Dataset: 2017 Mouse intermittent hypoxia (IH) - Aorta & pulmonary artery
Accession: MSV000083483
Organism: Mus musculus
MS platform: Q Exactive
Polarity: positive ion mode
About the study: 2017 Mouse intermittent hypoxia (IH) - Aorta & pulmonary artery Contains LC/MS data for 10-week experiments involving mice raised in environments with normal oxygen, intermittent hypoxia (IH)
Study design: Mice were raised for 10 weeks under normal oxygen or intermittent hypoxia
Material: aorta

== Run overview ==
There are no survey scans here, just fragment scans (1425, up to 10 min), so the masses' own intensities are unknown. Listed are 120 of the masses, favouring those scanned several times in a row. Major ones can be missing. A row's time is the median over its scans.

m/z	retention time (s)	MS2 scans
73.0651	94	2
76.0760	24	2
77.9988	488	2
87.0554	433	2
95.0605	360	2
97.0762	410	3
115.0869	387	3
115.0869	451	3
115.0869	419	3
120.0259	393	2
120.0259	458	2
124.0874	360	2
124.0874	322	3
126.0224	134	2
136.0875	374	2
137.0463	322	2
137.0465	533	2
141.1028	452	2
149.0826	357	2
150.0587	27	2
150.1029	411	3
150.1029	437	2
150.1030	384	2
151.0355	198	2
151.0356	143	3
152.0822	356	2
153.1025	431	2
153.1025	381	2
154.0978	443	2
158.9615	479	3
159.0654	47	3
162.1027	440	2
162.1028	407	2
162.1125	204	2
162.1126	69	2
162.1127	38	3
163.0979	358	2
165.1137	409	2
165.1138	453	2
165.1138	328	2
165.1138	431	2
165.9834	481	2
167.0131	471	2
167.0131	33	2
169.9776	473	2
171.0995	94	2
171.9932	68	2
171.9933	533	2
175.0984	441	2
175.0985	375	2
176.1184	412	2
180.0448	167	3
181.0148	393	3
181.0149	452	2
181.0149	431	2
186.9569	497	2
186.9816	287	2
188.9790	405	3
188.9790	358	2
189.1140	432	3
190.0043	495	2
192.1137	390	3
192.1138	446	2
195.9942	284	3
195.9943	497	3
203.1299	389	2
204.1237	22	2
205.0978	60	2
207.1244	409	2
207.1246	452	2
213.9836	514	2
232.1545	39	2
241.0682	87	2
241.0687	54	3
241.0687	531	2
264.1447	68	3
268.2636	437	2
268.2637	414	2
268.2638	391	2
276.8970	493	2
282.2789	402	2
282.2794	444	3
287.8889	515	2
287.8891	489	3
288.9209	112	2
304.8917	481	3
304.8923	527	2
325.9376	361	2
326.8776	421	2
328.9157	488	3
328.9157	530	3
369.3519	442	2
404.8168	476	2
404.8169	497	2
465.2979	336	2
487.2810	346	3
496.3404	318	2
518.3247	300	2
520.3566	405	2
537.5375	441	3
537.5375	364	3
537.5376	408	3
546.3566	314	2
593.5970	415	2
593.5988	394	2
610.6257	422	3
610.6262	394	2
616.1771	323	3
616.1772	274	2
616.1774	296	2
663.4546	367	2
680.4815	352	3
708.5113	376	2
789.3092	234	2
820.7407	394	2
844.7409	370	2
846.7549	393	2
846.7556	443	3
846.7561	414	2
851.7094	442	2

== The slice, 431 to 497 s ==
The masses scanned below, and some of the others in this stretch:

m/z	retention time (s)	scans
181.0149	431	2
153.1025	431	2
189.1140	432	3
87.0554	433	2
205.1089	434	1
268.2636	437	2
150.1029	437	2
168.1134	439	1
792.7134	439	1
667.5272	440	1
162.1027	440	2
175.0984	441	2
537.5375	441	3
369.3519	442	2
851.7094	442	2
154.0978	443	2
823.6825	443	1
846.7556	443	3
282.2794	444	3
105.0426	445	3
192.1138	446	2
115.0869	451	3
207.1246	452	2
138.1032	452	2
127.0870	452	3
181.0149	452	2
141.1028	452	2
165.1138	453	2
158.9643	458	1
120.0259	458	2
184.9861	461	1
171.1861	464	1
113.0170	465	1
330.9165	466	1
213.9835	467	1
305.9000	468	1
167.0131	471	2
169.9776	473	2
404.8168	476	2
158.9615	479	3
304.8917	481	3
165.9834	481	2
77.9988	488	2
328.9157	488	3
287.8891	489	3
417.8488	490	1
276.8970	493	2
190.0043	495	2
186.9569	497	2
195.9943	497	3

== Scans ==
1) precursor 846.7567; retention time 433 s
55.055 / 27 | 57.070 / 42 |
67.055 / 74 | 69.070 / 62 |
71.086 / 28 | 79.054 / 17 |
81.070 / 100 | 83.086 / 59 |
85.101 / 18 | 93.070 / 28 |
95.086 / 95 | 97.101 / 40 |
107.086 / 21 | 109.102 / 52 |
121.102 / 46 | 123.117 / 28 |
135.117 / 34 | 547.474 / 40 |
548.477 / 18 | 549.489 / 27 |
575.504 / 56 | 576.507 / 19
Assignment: [M+NH4]+ of TG 50:3, C53H96O6 (rule-based lipid annotation).
Peak assignments: 55.055 = C4H7+ | 57.070 = C4H9+ | 67.055 = C5H7+ | 69.070 = C5H9+ | 71.086 = C5H11+ | 79.054 = C6H7+ | 81.070 = C6H9+ | 83.086 = C6H11+ | 85.101 = C6H13+ | 93.070 = C7H9+ | 95.086 = C7H11+ | 97.101 = C7H13+ | 107.086 = C8H11+ | 109.102 = C8H13+ | 121.102 = C9H13+ | 123.117 = C9H15+ | 135.117 = C10H15+ | 547.474 = C35H63O4+ | 549.489 = C35H65O4+ | 575.504 = C37H67O4+

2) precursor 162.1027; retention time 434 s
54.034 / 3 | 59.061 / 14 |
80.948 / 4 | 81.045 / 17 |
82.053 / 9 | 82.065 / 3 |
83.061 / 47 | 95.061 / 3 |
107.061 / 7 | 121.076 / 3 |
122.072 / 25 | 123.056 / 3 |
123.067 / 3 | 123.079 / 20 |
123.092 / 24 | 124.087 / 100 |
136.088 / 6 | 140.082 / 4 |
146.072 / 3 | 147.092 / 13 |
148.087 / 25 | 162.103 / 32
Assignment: Best ion formula, uncertain: C9H12N3+.
Peak assignments: 59.061 = C2H7N2+ loss of C7H5N | 81.045 = C4H5N2+ loss of C5H7N | 83.061 = C4H7N2+ loss of C5H5N | 107.061 = C6H7N2+ loss of C3H5N | 122.072 = C6H8N3+ loss of C3H4 | 123.079 = C6H9N3+• | 123.092 = C7H11N2+ loss of C2HN | 124.087 = C6H10N3+ loss of C3H2 | 136.088 = C7H10N3+ loss of C2H2 | 148.087 = C8H10N3+ loss of CH2 | 162.103 = C9H12N3+ precursor

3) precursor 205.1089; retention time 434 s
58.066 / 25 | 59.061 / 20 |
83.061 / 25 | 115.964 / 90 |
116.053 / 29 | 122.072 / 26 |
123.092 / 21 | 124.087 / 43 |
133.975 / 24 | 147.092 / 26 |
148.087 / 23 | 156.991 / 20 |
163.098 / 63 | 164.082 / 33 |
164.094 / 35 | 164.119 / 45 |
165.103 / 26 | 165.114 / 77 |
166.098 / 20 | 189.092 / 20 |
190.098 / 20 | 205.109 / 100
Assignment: Neutral losses: C2H2O to 163.098. Fragments with one fitting formula: 165.114 C8H13N4+, 164.094 C7H10N5+, 163.098 C8H11N4+, 148.087 C8H10N3+, 147.092 C9H11N2+, 124.087 C6H10N3+, 123.092 C7H11N2+, 122.072 C6H8N3+, 83.061 C4H7N2+, 59.061 C2H7N2+, 58.066 C3H8N+. Formula: undetermined. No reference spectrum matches.

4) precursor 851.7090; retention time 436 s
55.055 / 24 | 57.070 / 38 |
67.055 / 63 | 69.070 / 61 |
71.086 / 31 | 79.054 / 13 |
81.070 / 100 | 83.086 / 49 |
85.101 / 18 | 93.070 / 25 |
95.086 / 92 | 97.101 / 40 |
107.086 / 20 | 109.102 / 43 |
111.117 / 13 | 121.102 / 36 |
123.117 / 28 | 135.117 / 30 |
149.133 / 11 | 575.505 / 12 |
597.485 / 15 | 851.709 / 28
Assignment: Elutes with scan 1, and together they fit one molecule, C53H96O6, as [M+NH4]+ there and [M+Na]+ here. The ion is then C53H96NaO6+.
Peak assignments: 55.055 = C4H7+ | 57.070 = C4H9+ | 67.055 = C5H7+ | 69.070 = C5H9+ | 71.086 = C5H11+ | 79.054 = C6H7+ | 81.070 = C6H9+ | 83.086 = C6H11+ | 85.101 = C6H13+ | 93.070 = C7H9+ | 95.086 = C7H11+ | 97.101 = C7H13+ | 107.086 = C8H11+ | 109.102 = C8H13+ | 111.117 = C8H15+ | 121.102 = C9H13+ | 123.117 = C9H15+ | 135.117 = C10H15+ | 149.133 = C11H17+ | 575.505 = C37H67O4+ | 597.485 = C37H66NaO4+ | 851.709 = C53H96NaO6+ precursor

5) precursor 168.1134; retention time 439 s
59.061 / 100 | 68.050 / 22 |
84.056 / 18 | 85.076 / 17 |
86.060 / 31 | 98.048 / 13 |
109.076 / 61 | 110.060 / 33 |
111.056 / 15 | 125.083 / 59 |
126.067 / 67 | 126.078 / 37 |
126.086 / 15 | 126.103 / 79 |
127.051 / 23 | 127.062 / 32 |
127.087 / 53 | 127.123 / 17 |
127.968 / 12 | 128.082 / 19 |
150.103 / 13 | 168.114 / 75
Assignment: The ion is C8H14N3O+.
Peak assignments: 59.061 = C2H7N2+ loss of C6H7NO | 68.050 = C4H6N+ loss of C4H8N2O | 84.056 = C3H6N3+ loss of C5H8O | 85.076 = C4H9N2+ loss of C4H5NO | 86.060 = C4H8NO+ loss of C4H6N2 | 109.076 = C6H9N2+ loss of C2H5NO | 110.060 = C6H8NO+ loss of C2H6N2 | 111.056 = C5H7N2O+ loss of C3H7N | 126.067 = C5H8N3O+ loss of C3H6 | 126.103 = C6H12N3+ loss of C2H2O | 127.087 = C6H11N2O+ loss of C2H3N | 128.082 = C5H10N3O+ loss of C3H4 | 150.103 = C8H12N3+ loss of H2O | 168.114 = C8H14N3O+ precursor

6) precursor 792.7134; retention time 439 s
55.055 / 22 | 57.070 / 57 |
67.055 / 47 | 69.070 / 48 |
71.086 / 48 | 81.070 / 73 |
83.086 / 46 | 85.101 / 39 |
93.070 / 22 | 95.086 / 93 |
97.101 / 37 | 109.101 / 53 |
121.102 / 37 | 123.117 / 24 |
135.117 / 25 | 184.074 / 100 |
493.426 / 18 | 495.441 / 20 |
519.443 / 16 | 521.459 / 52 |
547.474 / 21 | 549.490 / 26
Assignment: Fragments with one fitting formula: 135.117 C10H15+, 123.117 C9H15+, 121.102 C9H13+, 109.101 C8H13+, 97.101 C7H13+, 95.086 C7H11+, 93.070 C7H9+, 85.101 C6H13+, 83.086 C6H11+, 81.070 C6H9+, 71.086 C5H11+, 69.070 C5H9+, 67.055 C5H7+, 57.070 C4H9+, 55.055 C4H7+. Formula: undetermined. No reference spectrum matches.

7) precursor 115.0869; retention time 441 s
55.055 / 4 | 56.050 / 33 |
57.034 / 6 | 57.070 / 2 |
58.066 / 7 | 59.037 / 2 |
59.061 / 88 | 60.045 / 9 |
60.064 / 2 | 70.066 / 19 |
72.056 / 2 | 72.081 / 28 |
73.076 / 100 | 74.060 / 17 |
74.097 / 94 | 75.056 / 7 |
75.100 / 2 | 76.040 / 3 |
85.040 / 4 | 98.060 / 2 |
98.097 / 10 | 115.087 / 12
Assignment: Ion C5H11N2O+, likely [M+H]+ of C5H10N2O; structure open.
Peak assignments: 56.050 = C3H6N+ loss of C2H5NO | 57.034 = C3H5O+ loss of C2H6N2 | 58.066 = C3H8N+ loss of C2H3NO | 59.061 = C2H7N2+ loss of C3H4O | 60.045 = C2H6NO+ loss of C3H5N | 70.066 = C4H8N+ loss of CH3NO | 72.081 = C4H10N+ loss of HNCO | 73.076 = C3H9N2+ loss of C2H2O | 74.060 = C3H8NO+ loss of C2H3N | 75.056 = C2H7N2O+ loss of C3H4 | 85.040 = C3H5N2O+ loss of C2H6 | 115.087 = C5H11N2O+ precursor

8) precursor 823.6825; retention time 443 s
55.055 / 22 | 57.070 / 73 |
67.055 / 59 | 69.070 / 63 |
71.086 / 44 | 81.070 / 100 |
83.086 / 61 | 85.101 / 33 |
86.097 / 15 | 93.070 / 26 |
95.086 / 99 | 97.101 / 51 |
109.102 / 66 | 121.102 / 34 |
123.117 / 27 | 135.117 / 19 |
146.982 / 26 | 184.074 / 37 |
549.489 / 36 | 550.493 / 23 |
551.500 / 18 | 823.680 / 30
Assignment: Fragments with one fitting formula: 135.117 C10H15+, 123.117 C9H15+, 121.102 C9H13+, 109.102 C8H13+, 97.101 C7H13+, 95.086 C7H11+, 93.070 C7H9+, 86.097 C5H12N+, 85.101 C6H13+, 83.086 C6H11+, 81.070 C6H9+, 71.086 C5H11+, 69.070 C5H9+, 67.055 C5H7+, 57.070 C4H9+, 55.055 C4H7+. Formula: undetermined. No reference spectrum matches.

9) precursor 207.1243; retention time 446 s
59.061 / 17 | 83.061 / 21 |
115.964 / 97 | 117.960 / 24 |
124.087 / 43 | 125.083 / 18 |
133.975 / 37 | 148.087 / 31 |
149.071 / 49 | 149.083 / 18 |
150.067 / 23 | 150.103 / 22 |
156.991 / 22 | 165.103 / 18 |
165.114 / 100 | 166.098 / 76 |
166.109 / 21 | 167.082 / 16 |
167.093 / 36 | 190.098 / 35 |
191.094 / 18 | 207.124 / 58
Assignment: The ion is C10H15N4O+. Another ion of the same compound would help confirm this.
Peak assignments: 59.061 = C2H7N2+ loss of C8H8N2O | 83.061 = C4H7N2+ loss of C6H8N2O | 124.087 = C6H10N3+ loss of C4H5NO | 125.083 = C5H9N4+ loss of C5H6O | 148.087 = C8H10N3+ loss of C2H5NO | 149.071 = C8H9N2O+ loss of C2H6N2 | 149.083 = C7H9N4+ loss of C3H6O | 150.067 = C7H8N3O+ loss of C3H7N | 150.103 = C8H12N3+ loss of C2H3NO | 165.103 = C9H13N2O+ loss of CH2N2 | 165.114 = C8H13N4+ loss of C2H2O | 166.098 = C8H12N3O+ loss of C2H3N | 167.093 = C7H11N4O+ loss of C3H4 | 190.098 = C10H12N3O+ loss of NH3 | 191.094 = C9H11N4O+ loss of CH4 | 207.124 = C10H15N4O+ precursor

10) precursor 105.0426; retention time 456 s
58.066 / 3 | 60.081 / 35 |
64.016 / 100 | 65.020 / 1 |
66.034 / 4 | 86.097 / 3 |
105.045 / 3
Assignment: Best ion formula, uncertain: C4H6N2Na+. Another ion of the same compound would help confirm this.
Peak assignments: 64.016 = C2H3NNa+ loss of C2H3N | 66.034 = C4H4N+ loss of H2NNa

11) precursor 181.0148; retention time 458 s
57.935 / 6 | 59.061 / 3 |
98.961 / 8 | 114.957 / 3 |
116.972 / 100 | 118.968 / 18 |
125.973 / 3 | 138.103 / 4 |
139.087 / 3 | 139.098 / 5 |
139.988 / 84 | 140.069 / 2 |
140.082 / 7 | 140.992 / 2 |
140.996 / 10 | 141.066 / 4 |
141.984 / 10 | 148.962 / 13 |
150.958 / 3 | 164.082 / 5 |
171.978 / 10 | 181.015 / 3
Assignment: Reads as inorganic or metal-containing ion.

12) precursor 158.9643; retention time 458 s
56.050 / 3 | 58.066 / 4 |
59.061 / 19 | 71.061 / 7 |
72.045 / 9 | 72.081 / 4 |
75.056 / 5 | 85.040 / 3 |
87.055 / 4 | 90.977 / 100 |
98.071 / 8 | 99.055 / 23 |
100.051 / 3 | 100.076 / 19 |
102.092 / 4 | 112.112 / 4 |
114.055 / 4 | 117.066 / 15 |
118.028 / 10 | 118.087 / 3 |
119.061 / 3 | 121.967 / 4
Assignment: Formula: undetermined. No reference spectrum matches.

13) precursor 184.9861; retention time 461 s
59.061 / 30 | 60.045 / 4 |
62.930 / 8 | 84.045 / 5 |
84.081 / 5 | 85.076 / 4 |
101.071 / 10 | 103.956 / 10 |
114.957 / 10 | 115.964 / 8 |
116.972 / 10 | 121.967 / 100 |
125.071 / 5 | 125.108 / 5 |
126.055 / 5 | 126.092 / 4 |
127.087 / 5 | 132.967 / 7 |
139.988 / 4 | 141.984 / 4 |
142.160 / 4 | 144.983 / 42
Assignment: Reads as inorganic or metal-containing ion. A better scan would help confirm this.

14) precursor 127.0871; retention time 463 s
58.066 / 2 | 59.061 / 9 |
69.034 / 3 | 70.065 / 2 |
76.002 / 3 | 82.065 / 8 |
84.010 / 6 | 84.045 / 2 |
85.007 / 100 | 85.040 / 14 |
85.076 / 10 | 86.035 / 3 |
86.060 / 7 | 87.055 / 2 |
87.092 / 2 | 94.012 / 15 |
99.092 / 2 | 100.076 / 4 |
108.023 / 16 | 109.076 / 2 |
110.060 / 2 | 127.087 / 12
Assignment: The ion is C6H11N2O+. Some main peaks are unassigned, so the spectrum may be mixed.

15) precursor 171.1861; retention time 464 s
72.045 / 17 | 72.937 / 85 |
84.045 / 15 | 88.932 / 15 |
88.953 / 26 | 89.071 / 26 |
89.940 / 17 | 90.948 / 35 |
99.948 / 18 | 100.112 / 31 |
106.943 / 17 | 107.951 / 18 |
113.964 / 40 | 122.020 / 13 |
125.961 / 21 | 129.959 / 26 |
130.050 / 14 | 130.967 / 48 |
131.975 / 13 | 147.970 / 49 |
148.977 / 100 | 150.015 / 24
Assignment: Best ion formula, uncertain: C10H23N2+. The call may need more than this one scan. Some main peaks are unassigned, so the spectrum may be mixed.

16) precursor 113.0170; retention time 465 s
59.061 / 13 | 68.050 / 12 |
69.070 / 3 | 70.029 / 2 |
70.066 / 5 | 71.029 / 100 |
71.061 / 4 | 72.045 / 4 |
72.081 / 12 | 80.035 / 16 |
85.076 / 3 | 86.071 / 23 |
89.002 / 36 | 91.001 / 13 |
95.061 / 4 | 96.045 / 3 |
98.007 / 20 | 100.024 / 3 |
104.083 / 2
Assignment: Formula: undetermined. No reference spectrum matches.

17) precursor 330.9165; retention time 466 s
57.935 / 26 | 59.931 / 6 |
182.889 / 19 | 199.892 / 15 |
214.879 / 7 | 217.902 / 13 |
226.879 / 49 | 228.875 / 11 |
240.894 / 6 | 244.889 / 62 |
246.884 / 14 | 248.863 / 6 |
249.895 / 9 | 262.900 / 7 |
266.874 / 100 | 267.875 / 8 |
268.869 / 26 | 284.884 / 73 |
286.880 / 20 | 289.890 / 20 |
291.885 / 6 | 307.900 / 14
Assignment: Reads as inorganic or metal-containing ion.

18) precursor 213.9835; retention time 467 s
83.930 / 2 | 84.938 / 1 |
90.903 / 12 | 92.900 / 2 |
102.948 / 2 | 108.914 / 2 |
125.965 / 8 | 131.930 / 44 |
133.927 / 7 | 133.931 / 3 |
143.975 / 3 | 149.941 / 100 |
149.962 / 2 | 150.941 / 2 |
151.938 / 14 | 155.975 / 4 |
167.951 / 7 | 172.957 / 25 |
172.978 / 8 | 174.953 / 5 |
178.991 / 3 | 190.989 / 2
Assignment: Reads as inorganic or metal-containing ion.

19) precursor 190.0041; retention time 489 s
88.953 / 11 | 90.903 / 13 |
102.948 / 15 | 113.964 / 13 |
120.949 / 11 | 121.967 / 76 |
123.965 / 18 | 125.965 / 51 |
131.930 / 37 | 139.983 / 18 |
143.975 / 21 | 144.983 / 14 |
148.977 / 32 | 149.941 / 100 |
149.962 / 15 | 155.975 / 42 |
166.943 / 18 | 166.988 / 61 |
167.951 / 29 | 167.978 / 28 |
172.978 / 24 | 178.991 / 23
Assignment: Reads as inorganic or metal-containing ion.

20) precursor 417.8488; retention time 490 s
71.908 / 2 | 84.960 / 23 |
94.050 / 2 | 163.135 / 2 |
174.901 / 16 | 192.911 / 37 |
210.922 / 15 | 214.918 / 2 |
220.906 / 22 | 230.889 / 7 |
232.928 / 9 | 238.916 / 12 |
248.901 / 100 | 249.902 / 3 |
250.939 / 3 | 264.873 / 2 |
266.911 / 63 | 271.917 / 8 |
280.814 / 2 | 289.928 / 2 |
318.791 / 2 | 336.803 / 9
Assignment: Reads as inorganic or metal-containing ion.

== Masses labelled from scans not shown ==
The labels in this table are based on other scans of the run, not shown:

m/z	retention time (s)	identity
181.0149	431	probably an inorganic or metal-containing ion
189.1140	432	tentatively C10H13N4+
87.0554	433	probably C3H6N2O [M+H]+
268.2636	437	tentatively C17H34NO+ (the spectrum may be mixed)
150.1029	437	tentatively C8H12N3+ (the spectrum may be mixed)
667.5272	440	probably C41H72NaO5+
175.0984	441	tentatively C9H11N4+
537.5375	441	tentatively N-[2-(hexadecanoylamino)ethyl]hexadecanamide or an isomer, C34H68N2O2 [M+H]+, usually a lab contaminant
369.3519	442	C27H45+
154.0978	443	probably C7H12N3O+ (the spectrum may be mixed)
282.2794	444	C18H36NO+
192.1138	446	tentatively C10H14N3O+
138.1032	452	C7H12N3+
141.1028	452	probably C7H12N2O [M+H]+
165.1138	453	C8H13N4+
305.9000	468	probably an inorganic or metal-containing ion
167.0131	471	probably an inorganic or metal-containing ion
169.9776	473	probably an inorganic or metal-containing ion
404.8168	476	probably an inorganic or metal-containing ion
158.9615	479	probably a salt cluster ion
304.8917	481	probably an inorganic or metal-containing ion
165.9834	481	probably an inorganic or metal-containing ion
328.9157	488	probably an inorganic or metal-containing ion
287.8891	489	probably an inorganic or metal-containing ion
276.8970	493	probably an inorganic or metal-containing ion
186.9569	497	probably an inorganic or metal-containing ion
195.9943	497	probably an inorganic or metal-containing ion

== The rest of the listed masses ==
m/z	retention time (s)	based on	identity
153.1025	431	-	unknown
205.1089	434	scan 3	unknown
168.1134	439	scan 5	C8H14N3O+
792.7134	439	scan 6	unknown
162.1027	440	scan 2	tentatively C9H12N3+
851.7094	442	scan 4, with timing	probably [M+Na]+ of the molecule that gives 846.7556 (TG 50:3)
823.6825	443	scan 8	unknown
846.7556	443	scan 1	TG 50:3, C53H96O6 [M+NH4]+
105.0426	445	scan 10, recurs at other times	tentatively C4H6N2Na+ (perhaps background, or a peak's tail)
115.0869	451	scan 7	probably C5H10N2O [M+H]+
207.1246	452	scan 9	probably C10H15N4O+
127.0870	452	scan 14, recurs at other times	probably C6H11N2O+ (the spectrum may be mixed) (perhaps background, or a peak's tail)
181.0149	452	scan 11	probably an inorganic or metal-containing ion
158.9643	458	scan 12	unknown
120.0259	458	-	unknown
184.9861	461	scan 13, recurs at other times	probably an inorganic or metal-containing ion (perhaps background, or a peak's tail)
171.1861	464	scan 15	tentatively C10H23N2+ (the spectrum may be mixed)
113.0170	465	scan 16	unknown
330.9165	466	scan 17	probably an inorganic or metal-containing ion
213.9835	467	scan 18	probably an inorganic or metal-containing ion
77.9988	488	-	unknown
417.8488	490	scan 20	probably an inorganic or metal-containing ion
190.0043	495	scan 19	probably an inorganic or metal-containing ion

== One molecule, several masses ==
- At 443 s, 2 masses probably come from one molecule, TG 50:3 (C53H96O6): 846.7556 [M+NH4]+ and 851.7094 [M+Na]+.